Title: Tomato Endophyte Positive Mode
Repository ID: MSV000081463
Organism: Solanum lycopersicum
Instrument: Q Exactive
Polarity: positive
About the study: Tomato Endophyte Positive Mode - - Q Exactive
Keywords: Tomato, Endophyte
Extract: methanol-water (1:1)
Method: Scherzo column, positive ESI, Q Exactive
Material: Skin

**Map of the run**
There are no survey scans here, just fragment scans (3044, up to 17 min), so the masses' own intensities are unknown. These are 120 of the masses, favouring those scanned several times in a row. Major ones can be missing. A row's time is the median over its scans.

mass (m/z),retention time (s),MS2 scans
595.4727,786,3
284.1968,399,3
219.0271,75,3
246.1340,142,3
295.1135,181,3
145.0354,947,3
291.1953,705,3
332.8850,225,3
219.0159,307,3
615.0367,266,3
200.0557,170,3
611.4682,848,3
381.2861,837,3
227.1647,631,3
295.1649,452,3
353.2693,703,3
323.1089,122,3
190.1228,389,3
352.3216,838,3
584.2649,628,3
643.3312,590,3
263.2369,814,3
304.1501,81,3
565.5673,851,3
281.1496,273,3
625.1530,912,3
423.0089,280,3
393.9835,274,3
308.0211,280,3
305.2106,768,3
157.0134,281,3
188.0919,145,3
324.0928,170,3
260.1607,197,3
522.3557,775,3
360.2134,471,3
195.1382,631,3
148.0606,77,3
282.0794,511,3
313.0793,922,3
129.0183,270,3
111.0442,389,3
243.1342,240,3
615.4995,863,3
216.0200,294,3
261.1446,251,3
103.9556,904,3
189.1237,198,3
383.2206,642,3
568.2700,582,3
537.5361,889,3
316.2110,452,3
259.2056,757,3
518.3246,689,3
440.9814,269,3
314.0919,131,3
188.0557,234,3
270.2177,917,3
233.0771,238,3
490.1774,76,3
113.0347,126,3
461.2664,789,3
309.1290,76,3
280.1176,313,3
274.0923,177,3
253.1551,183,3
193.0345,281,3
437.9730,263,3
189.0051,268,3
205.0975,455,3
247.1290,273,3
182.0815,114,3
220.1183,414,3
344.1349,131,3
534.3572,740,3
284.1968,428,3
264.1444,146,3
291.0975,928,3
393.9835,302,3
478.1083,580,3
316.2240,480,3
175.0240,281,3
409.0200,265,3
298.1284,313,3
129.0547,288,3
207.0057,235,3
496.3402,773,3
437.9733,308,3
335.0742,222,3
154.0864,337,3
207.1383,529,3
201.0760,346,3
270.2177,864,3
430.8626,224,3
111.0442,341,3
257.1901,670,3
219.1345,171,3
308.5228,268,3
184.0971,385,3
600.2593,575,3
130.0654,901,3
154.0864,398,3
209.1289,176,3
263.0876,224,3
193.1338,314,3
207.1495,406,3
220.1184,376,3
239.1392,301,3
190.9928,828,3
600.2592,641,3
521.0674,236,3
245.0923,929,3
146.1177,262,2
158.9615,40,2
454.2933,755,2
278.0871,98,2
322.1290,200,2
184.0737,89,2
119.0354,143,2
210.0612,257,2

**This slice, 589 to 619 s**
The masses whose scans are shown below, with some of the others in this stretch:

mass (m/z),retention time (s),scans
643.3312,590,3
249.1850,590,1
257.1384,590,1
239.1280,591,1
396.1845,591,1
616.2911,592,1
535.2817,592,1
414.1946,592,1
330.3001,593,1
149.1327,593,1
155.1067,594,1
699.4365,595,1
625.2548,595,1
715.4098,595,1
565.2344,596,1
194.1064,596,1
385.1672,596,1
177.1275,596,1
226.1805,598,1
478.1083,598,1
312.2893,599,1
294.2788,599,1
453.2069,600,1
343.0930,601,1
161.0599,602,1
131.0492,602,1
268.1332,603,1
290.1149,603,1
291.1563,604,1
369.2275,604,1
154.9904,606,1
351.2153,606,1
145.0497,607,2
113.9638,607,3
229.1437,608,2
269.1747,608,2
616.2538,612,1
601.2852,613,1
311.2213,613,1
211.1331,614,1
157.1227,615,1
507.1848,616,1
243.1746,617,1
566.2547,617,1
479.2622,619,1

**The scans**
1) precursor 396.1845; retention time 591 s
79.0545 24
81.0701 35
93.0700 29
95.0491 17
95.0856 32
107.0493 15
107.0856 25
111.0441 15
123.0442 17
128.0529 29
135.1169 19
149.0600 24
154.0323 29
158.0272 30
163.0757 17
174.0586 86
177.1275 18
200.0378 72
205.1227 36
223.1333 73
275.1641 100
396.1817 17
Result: C20H30NO5S+; most likely C20H29NO5S as [M+H]+. No structure assigned. Confidence 0.76.
Chance of each structure for C20H29NO5S [M+H]+: 0.45 latrunculin B, CC1=CC(=O)OC2CC(CCC(C)C=CCC1)OC(O)(C1CSC(=O)N1)C2; 0.05 COc1ccc(S(=O)(=O)NCC2C=C(C)C(CC(=O)O)CC2C(C)C)cc1; 0.05 COC1(C2CSC(=O)N2)CC2CC(CCCC=CCCC(C)=CC(=O)O2)O1; 0.45 other
Fragment ions: 79.0545: C6H7+; 81.0701: C6H9+; 93.0700: C7H9+; 95.0491: C6H7O+; 95.0856: C7H11+; 107.0493: C7H7O+; 107.0856: C8H11+; 111.0441: C6H7O2+; 123.0442: C7H7O2+; 128.0529: C6H10NS+; 135.1169: C10H15+; 149.0600: C9H9O2+; 154.0323: C7H8NOS+; 158.0272: C6H8NO2S+; 163.0757: C10H11O2+; 174.0586: C7H12NO2S+; 177.1275: C12H17O+; 200.0378: C8H10NO3S+; 205.1227: C13H17O2+; 223.1333: C13H19O3+; 275.1641: C17H23O3+; 396.1817: C20H30NO5S+ precursor

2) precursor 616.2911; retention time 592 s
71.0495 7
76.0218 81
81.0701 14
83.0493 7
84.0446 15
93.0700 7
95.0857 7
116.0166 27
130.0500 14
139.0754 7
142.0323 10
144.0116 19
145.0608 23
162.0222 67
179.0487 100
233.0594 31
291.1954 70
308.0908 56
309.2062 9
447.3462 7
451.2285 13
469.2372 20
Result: Ion formula probably C28H46N3O10S+. This scan alone may not settle the call. Confidence 0.71.
Fragment ions: 71.0495: C4H7O+; 76.0218: C2H6NS+; 81.0701: C6H9+; 83.0493: C5H7O+; 84.0446: C4H6NO+; 93.0700: C7H9+; 95.0857: C7H11+; 116.0166: C4H6NOS+; 130.0500: C5H8NO3+; 139.0754: C8H11O2+; 142.0323: C6H8NOS+; 144.0116: C5H6NO2S+; 145.0608: C5H9N2O3+; 162.0222: C5H8NO3S+; 291.1954: C18H27O3+; 309.2062: C18H29O4+; 469.2372: C23H37N2O6S+

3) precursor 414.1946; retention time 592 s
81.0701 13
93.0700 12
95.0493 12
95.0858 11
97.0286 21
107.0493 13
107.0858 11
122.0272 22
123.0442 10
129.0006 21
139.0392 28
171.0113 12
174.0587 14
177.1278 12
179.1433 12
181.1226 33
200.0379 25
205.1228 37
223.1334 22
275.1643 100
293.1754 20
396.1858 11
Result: Ion formula probably C20H32NO6S+. Confidence 0.79.
Fragment ions: 81.0701: C6H9+; 93.0700: C7H9+; 95.0493: C6H7O+; 95.0858: C7H11+; 97.0286: C5H5O2+; 107.0493: C7H7O+; 107.0858: C8H11+; 122.0272: C3H8NO2S+; 123.0442: C7H7O2+; 129.0006: C5H5O2S+; 139.0392: C7H7O3+; 171.0113: C7H7O3S+; 174.0587: C7H12NO2S+; 177.1278: C12H17O+; 179.1433: C12H19O+; 181.1226: C11H17O2+; 200.0379: C8H10NO3S+; 205.1228: C13H17O2+; 223.1334: C13H19O3+; 275.1643: C17H23O3+; 293.1754: C17H25O4+; 396.1858: C20H30NO5S+

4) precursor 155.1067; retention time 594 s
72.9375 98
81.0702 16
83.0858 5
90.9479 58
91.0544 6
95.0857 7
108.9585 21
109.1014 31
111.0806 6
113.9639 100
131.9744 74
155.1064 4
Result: C9H15O2+; most likely C9H14O2 as [M+H]+. No structure assigned. Much of the strong signal is not assigned to this ion.

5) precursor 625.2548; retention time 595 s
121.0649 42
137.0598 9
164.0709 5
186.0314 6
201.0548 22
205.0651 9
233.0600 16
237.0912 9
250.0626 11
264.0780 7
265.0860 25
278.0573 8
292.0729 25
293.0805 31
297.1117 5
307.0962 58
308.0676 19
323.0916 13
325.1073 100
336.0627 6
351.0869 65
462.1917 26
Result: [M+H]+ of C36H36N2O8; best candidate, uncertain: Grossamide or its isomer, COc1cc(C2Oc3c(OC)cc(C=CC(=O)NCCc4ccc(O)cc4)cc3C2C(=O)NCCc2ccc(O)cc2)ccc1O. Confidence 0.54.
Chance of each structure for C36H36N2O8 [M+H]+: 0.54 Grossamide or its isomer, COc1cc(C2Oc3c(OC)cc(C=CC(=O)NCCc4ccc(O)cc4)cc3C2C(=O)NCCc2ccc(O)cc2)ccc1O; 0.03 COc1cc(C=C(C(=O)NCCc2ccc(O)cc2)C(=Cc2ccc(O)c(OC)c2)C(=O)NCCc2ccc(O)cc2)ccc1O; 0.43 other
Fragment ions: 121.0649: C8H9O+; 137.0598: C8H9O2+; 164.0709: C9H10NO2+; 201.0548: C12H9O3+; 205.0651: C15H9O+; 233.0600: C16H9O2+; 237.0912: C16H13O2+; 250.0626: C16H10O3+•; 265.0860: C17H13O3+; 292.0729: C18H12O4+•; 293.0805: C18H13O4+; 297.1117: C18H17O4+; 307.0962: C19H15O4+; 308.0676: C18H12O5+•; 323.0916: C19H15O5+; 325.1073: C19H17O5+; 351.0869: C20H15O6+; 462.1917: C27H28NO6+

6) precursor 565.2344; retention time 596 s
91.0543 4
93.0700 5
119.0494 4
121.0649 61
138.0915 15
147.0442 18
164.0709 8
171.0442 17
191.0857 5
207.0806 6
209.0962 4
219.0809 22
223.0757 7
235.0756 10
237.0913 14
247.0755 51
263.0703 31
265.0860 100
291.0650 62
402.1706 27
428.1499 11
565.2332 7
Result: [M+H]+ of C34H32N2O6; best candidate, uncertain: O=C(C=Cc1ccc2c(c1)C(C(=O)NCCc1ccc(O)cc1)C(c1ccc(O)cc1)O2)NCCc1ccc(O)cc1. Confidence 0.69. Likely class: 2-arylbenzofuran flavonoids.
Chance of each structure for C34H32N2O6 [M+H]+: 0.69 O=C(C=Cc1ccc2c(c1)C(C(=O)NCCc1ccc(O)cc1)C(c1ccc(O)cc1)O2)NCCc1ccc(O)cc1; 0.31 other
Fragment ions: 91.0543: C7H7+; 93.0700: C7H9+; 119.0494: C8H7O+; 121.0649: C8H9O+; 138.0915: C8H12NO+; 147.0442: C9H7O2+; 164.0709: C9H10NO2+; 171.0442: C11H7O2+; 191.0857: C15H11+; 207.0806: C15H11O+; 209.0962: C15H13O+; 219.0809: C16H11O+; 223.0757: C15H11O2+; 235.0756: C16H11O2+; 237.0913: C16H13O2+; 247.0755: C17H11O2+; 263.0703: C17H11O3+; 265.0860: C17H13O3+; 291.0650: C18H11O4+; 402.1706: C25H24NO4+; 428.1499: C26H22NO5+; 565.2332: C34H33N2O6+ precursor

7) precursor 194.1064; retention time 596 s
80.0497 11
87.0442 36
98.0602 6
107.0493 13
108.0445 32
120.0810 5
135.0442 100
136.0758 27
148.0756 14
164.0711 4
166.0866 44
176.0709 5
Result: No confident formula. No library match.

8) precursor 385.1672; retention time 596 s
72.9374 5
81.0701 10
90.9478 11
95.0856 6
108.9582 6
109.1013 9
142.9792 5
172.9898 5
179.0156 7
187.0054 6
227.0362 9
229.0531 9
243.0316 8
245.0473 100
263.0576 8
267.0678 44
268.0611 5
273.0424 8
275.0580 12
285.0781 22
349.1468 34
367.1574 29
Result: Likely iron adduct ion: FeC18H33O5+. Confidence 0.66.

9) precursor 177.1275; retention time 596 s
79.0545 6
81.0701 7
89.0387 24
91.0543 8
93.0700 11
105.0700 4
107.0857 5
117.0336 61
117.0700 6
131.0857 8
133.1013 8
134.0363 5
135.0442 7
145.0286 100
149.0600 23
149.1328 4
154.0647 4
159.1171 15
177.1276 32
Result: Composition C12H17O+; not identified further. Much of the strong signal is not assigned to this ion.

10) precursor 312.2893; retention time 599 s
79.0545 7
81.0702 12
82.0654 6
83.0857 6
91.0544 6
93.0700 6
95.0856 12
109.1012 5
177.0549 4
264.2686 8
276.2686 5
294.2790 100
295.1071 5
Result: A weak lead: SPB 19:2;O2, C19H37NO2, [M+H]+. Confidence 0.83.
Fragment ions: 79.0545: C6H7+; 81.0702: C6H9+; 82.0654: C5H8N+; 83.0857: C6H11+; 91.0544: C7H7+; 93.0700: C7H9+; 95.0856: C7H11+; 109.1012: C8H13+; 264.2686: C18H34N+; 276.2686: C19H34N+; 294.2790: C19H36NO+

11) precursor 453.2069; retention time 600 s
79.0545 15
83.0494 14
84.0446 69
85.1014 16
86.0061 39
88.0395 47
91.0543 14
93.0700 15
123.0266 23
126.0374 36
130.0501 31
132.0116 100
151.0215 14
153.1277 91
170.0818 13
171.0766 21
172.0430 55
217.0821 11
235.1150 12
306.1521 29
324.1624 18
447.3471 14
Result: Fragments with one fitting formula: 171.0766 C7H11N2O3+, 170.0818 C8H12NO3+, 153.1277 C10H17O+, 130.0501 C5H8NO3+, 93.0700 C7H9+, 91.0543 C7H7+, 88.0395 C3H6NO2+, 85.1014 C6H13+, 84.0446 C4H6NO+, 83.0494 C5H7O+, 79.0545 C6H7+. Possible markers: 84.0446 (glutamate or glutamine fragment). Candidate ion formulas, none certain: C22H33N2O6S+, score 0.11. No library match.

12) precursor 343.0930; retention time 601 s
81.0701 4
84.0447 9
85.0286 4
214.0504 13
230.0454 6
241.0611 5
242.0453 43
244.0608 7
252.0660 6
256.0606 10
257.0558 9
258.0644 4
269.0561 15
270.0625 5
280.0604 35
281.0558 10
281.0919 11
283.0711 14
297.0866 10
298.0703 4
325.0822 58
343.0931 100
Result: C17H15N2O6+; most likely C17H14N2O6 as [M+H]+. No structure assigned. Confidence 0.89.
Fragment ions: 81.0701: C6H9+; 84.0447: C4H6NO+; 85.0286: C4H5O2+; 214.0504: C12H8NO3+; 230.0454: C12H8NO4+; 241.0611: C13H9N2O3+; 242.0453: C13H8NO4+; 244.0608: C13H10NO4+; 252.0660: C15H10NO3+; 256.0606: C14H10NO4+; 257.0558: C13H9N2O4+; 269.0561: C14H9N2O4+; 280.0604: C16H10NO4+; 281.0558: C15H9N2O4+; 281.0919: C16H13N2O3+; 283.0711: C15H11N2O4+; 297.0866: C16H13N2O4+; 298.0703: C16H12NO5+; 325.0822: C17H13N2O5+; 343.0931: C17H15N2O6+ precursor

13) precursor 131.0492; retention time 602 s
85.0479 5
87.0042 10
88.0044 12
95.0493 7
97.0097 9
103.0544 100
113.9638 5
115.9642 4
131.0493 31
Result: Likely Cinnamic acid, O=C(O)C=Cc1ccccc1 (C9H8O2, [M+H-H2O]+). Confidence 0.75.
Chance of each structure for C9H8O2 [M+H-H2O]+: 0.75 Cinnamic acid, O=C(O)C=Cc1ccccc1; 0.25 other
Fragment ions: 103.0544: C8H7+; 131.0493: C9H7O+ precursor

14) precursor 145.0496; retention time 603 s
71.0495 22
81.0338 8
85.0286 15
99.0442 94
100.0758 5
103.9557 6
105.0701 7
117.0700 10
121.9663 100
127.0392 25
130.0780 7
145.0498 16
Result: Composition C6H9O4+; not identified further. Confidence 1.00.
Fragment ions: 71.0495: C4H7O+; 81.0338: C5H5O+; 85.0286: C4H5O2+; 99.0442: C5H7O2+; 127.0392: C6H7O3+; 145.0498: C6H9O4+ precursor

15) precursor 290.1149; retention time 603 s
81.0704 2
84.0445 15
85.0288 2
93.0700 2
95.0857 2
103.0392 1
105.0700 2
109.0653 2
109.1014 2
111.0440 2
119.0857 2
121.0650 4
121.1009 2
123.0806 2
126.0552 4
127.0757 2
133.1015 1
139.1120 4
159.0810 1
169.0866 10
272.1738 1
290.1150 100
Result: [M+Na]+ of C17H17NO2; best candidate, uncertain: N-trans-cinnamoyltyramine, O=C(C=Cc1ccccc1)NCCc1ccc(O)cc1. Confidence 0.67. Likely class: Cinnamic acids and derivatives. This ion alone may not settle the call.
Fragment ions: 81.0704: C6H9+; 84.0445: C4H6NO+; 85.0288: C4H5O2+; 93.0700: C7H9+; 95.0857: C7H11+; 105.0700: C8H9+; 109.0653: C7H9O+; 109.1014: C8H13+; 111.0440: C6H7O2+; 119.0857: C9H11+; 121.0650: C8H9O+; 121.1009: C9H13+; 123.0806: C8H11O+; 126.0552: C6H8NO2+; 127.0757: C7H11O2+; 133.1015: C10H13+; 159.0810: C11H11O+; 169.0866: C10H12NNa+•; 290.1150: C17H17NNaO2+ precursor

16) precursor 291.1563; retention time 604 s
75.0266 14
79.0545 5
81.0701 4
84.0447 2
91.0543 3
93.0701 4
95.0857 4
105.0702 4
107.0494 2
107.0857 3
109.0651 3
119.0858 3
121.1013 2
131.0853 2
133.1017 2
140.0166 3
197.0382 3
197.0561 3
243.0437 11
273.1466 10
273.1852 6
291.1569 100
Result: Ion formula probably C15H24NaO4+. This ion alone may not settle the call. Confidence 0.84.
Fragment ions: 79.0545: C6H7+; 81.0701: C6H9+; 91.0543: C7H7+; 93.0701: C7H9+; 95.0857: C7H11+; 105.0702: C8H9+; 107.0494: C7H7O+; 107.0857: C8H11+; 109.0651: C7H9O+; 119.0858: C9H11+; 121.1013: C9H13+; 131.0853: C10H11+; 133.1017: C10H13+; 273.1466: C15H22NaO3+; 291.1569: C15H24NaO4+ precursor

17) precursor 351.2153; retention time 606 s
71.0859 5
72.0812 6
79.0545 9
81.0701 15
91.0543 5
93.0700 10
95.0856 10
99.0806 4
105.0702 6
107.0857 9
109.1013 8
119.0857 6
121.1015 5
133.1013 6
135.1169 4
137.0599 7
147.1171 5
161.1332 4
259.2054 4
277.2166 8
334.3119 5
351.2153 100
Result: Ion formula probably C20H31O5+. Confidence 0.80.
Fragment ions: 71.0859: C5H11+; 79.0545: C6H7+; 81.0701: C6H9+; 91.0543: C7H7+; 93.0700: C7H9+; 95.0856: C7H11+; 99.0806: C6H11O+; 105.0702: C8H9+; 107.0857: C8H11+; 109.1013: C8H13+; 119.0857: C9H11+; 121.1015: C9H13+; 133.1013: C10H13+; 135.1169: C10H15+; 137.0599: C8H9O2+; 147.1171: C11H15+; 161.1332: C12H17+; 259.2054: C18H27O+; 277.2166: C18H29O2+; 351.2153: C20H31O5+ precursor

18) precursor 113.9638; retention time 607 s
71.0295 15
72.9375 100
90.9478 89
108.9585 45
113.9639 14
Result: Likely iron adduct ion: FeC2H4NO+. Confidence 0.97.

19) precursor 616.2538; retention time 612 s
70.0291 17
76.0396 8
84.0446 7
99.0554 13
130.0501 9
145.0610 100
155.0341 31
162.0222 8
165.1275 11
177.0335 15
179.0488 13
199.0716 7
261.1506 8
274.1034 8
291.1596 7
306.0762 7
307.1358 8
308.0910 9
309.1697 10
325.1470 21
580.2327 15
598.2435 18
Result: Losses from the precursor: H2O to 598.2435, 2 H2O to 580.2327. Fragments with one fitting formula: 145.0610 C5H9N2O3+, 130.0501 C5H8NO3+, 99.0554 C4H7N2O+, 84.0446 C4H6NO+, 76.0396 C2H6NO2+, 70.0291 C3H4NO+. No confident formula. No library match.

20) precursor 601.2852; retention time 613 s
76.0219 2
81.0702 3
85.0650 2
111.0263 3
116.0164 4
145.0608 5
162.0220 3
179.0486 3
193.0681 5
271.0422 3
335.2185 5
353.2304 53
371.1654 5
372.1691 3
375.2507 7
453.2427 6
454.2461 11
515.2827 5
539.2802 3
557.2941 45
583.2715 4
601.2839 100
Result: Ion formula probably C27H46NaO13+. Confidence 0.66.
Fragment ions: 81.0702: C6H9+; 85.0650: C5H9O+; 179.0486: C13H7O+; 271.0422: C9H12NaO8+; 335.2185: C18H32NaO4+; 353.2304: C18H34NaO5+; 375.2507: C21H36NaO4+; 515.2827: C24H44NaO10+; 557.2941: C26H46NaO11+; 583.2715: C27H44NaO12+; 601.2839: C27H46NaO13+ precursor

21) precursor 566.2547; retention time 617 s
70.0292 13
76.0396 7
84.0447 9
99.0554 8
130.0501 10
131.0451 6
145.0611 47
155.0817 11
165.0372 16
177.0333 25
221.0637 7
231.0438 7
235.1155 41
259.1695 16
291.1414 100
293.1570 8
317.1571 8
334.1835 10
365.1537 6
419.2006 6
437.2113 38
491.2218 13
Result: C27H40N3O8S+; most likely C27H39N3O8S as [M+H]+. No structure assigned. Confidence 0.93. Likely class: Carboxylic acids and derivatives.
Fragment ions: 70.0292: C3H4NO+; 76.0396: C2H6NO2+; 84.0447: C4H6NO+; 99.0554: C4H7N2O+; 130.0501: C5H8NO3+; 131.0451: C4H7N2O3+; 145.0611: C5H9N2O3+; 155.0817: C7H11N2O2+; 165.0372: C9H9OS+; 221.0637: C12H13O2S+; 235.1155: C14H19OS+; 259.1695: C17H23O2+; 291.1414: C17H23O2S+; 293.1570: C17H25O2S+; 317.1571: C19H25O2S+; 334.1835: C19H28NO2S+; 365.1537: C18H25N2O4S+; 419.2006: C22H31N2O4S+; 437.2113: C22H33N2O5S+; 491.2218: C25H35N2O6S+

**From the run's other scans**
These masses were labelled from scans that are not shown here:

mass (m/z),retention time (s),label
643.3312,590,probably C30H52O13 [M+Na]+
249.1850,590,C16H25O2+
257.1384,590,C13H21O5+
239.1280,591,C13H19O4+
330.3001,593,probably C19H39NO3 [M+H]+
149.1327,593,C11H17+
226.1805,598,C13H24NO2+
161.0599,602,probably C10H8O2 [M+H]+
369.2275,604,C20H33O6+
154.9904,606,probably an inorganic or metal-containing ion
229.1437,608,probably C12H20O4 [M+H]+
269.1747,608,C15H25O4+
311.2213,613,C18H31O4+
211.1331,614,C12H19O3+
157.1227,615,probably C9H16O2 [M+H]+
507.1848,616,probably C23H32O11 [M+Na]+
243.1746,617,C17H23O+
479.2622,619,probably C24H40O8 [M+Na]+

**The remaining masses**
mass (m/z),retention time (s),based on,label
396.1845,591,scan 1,probably C20H29NO5S [M+H]+
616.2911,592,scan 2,tentatively C28H46N3O10S+
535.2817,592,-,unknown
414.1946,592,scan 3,tentatively C20H32NO6S+
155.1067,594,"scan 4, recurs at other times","probably C9H14O2 [M+H]+ (the spectrum may be mixed) (perhaps background, or a peak's tail)"
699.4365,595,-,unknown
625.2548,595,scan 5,"tentatively Grossamide or its isomer, C36H36N2O8 [M+H]+"
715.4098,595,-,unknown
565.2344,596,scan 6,"tentatively O=C(C=Cc1ccc2c(c1)C(C(=O)NCCc1ccc(O)cc1)C(c1ccc(O)cc1)O2)NCCc1ccc(O)cc1, C34H32N2O6 [M+H]+"
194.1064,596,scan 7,unknown
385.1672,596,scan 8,probably an iron adduct ion
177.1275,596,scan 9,probably C12H17O+ (the spectrum may be mixed)
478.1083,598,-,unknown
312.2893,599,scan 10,"tentatively SPB 19:2;O2, C19H37NO2 [M+H]+"
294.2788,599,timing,probably [M+H-H2O]+ of the molecule that gives 312.2893 (tentatively SPB 19:2;O2)
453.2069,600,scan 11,unknown
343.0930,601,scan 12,probably C17H14N2O6 [M+H]+
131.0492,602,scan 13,"likely Cinnamic acid, C9H8O2 [M+H-H2O]+"
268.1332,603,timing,probably [M+H]+ of the molecule that gives 290.1149 (tentatively N-trans-cinnamoyltyramine)
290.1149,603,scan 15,"tentatively N-trans-cinnamoyltyramine, C17H17NO2 [M+Na]+"
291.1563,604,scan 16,tentatively C15H24NaO4+
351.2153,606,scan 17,tentatively C20H31O5+
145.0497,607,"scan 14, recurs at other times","C6H9O4+ (perhaps background, or a peak's tail)"
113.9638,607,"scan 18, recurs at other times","probably an iron adduct ion (perhaps background, or a peak's tail)"
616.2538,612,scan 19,unknown
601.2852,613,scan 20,tentatively C27H46NaO13+
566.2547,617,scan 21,probably C27H39N3O8S [M+H]+

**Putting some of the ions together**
- At 599 s, 2 masses probably come from one molecule, tentatively SPB 19:2;O2 (C19H37NO2): 312.2893 [M+H]+ and 294.2788 [M+H-H2O]+.
- At 603 s, 2 masses probably come from one molecule, tentatively N-trans-cinnamoyltyramine (C17H17NO2): 290.1149 [M+Na]+ and 268.1332 [M+H]+.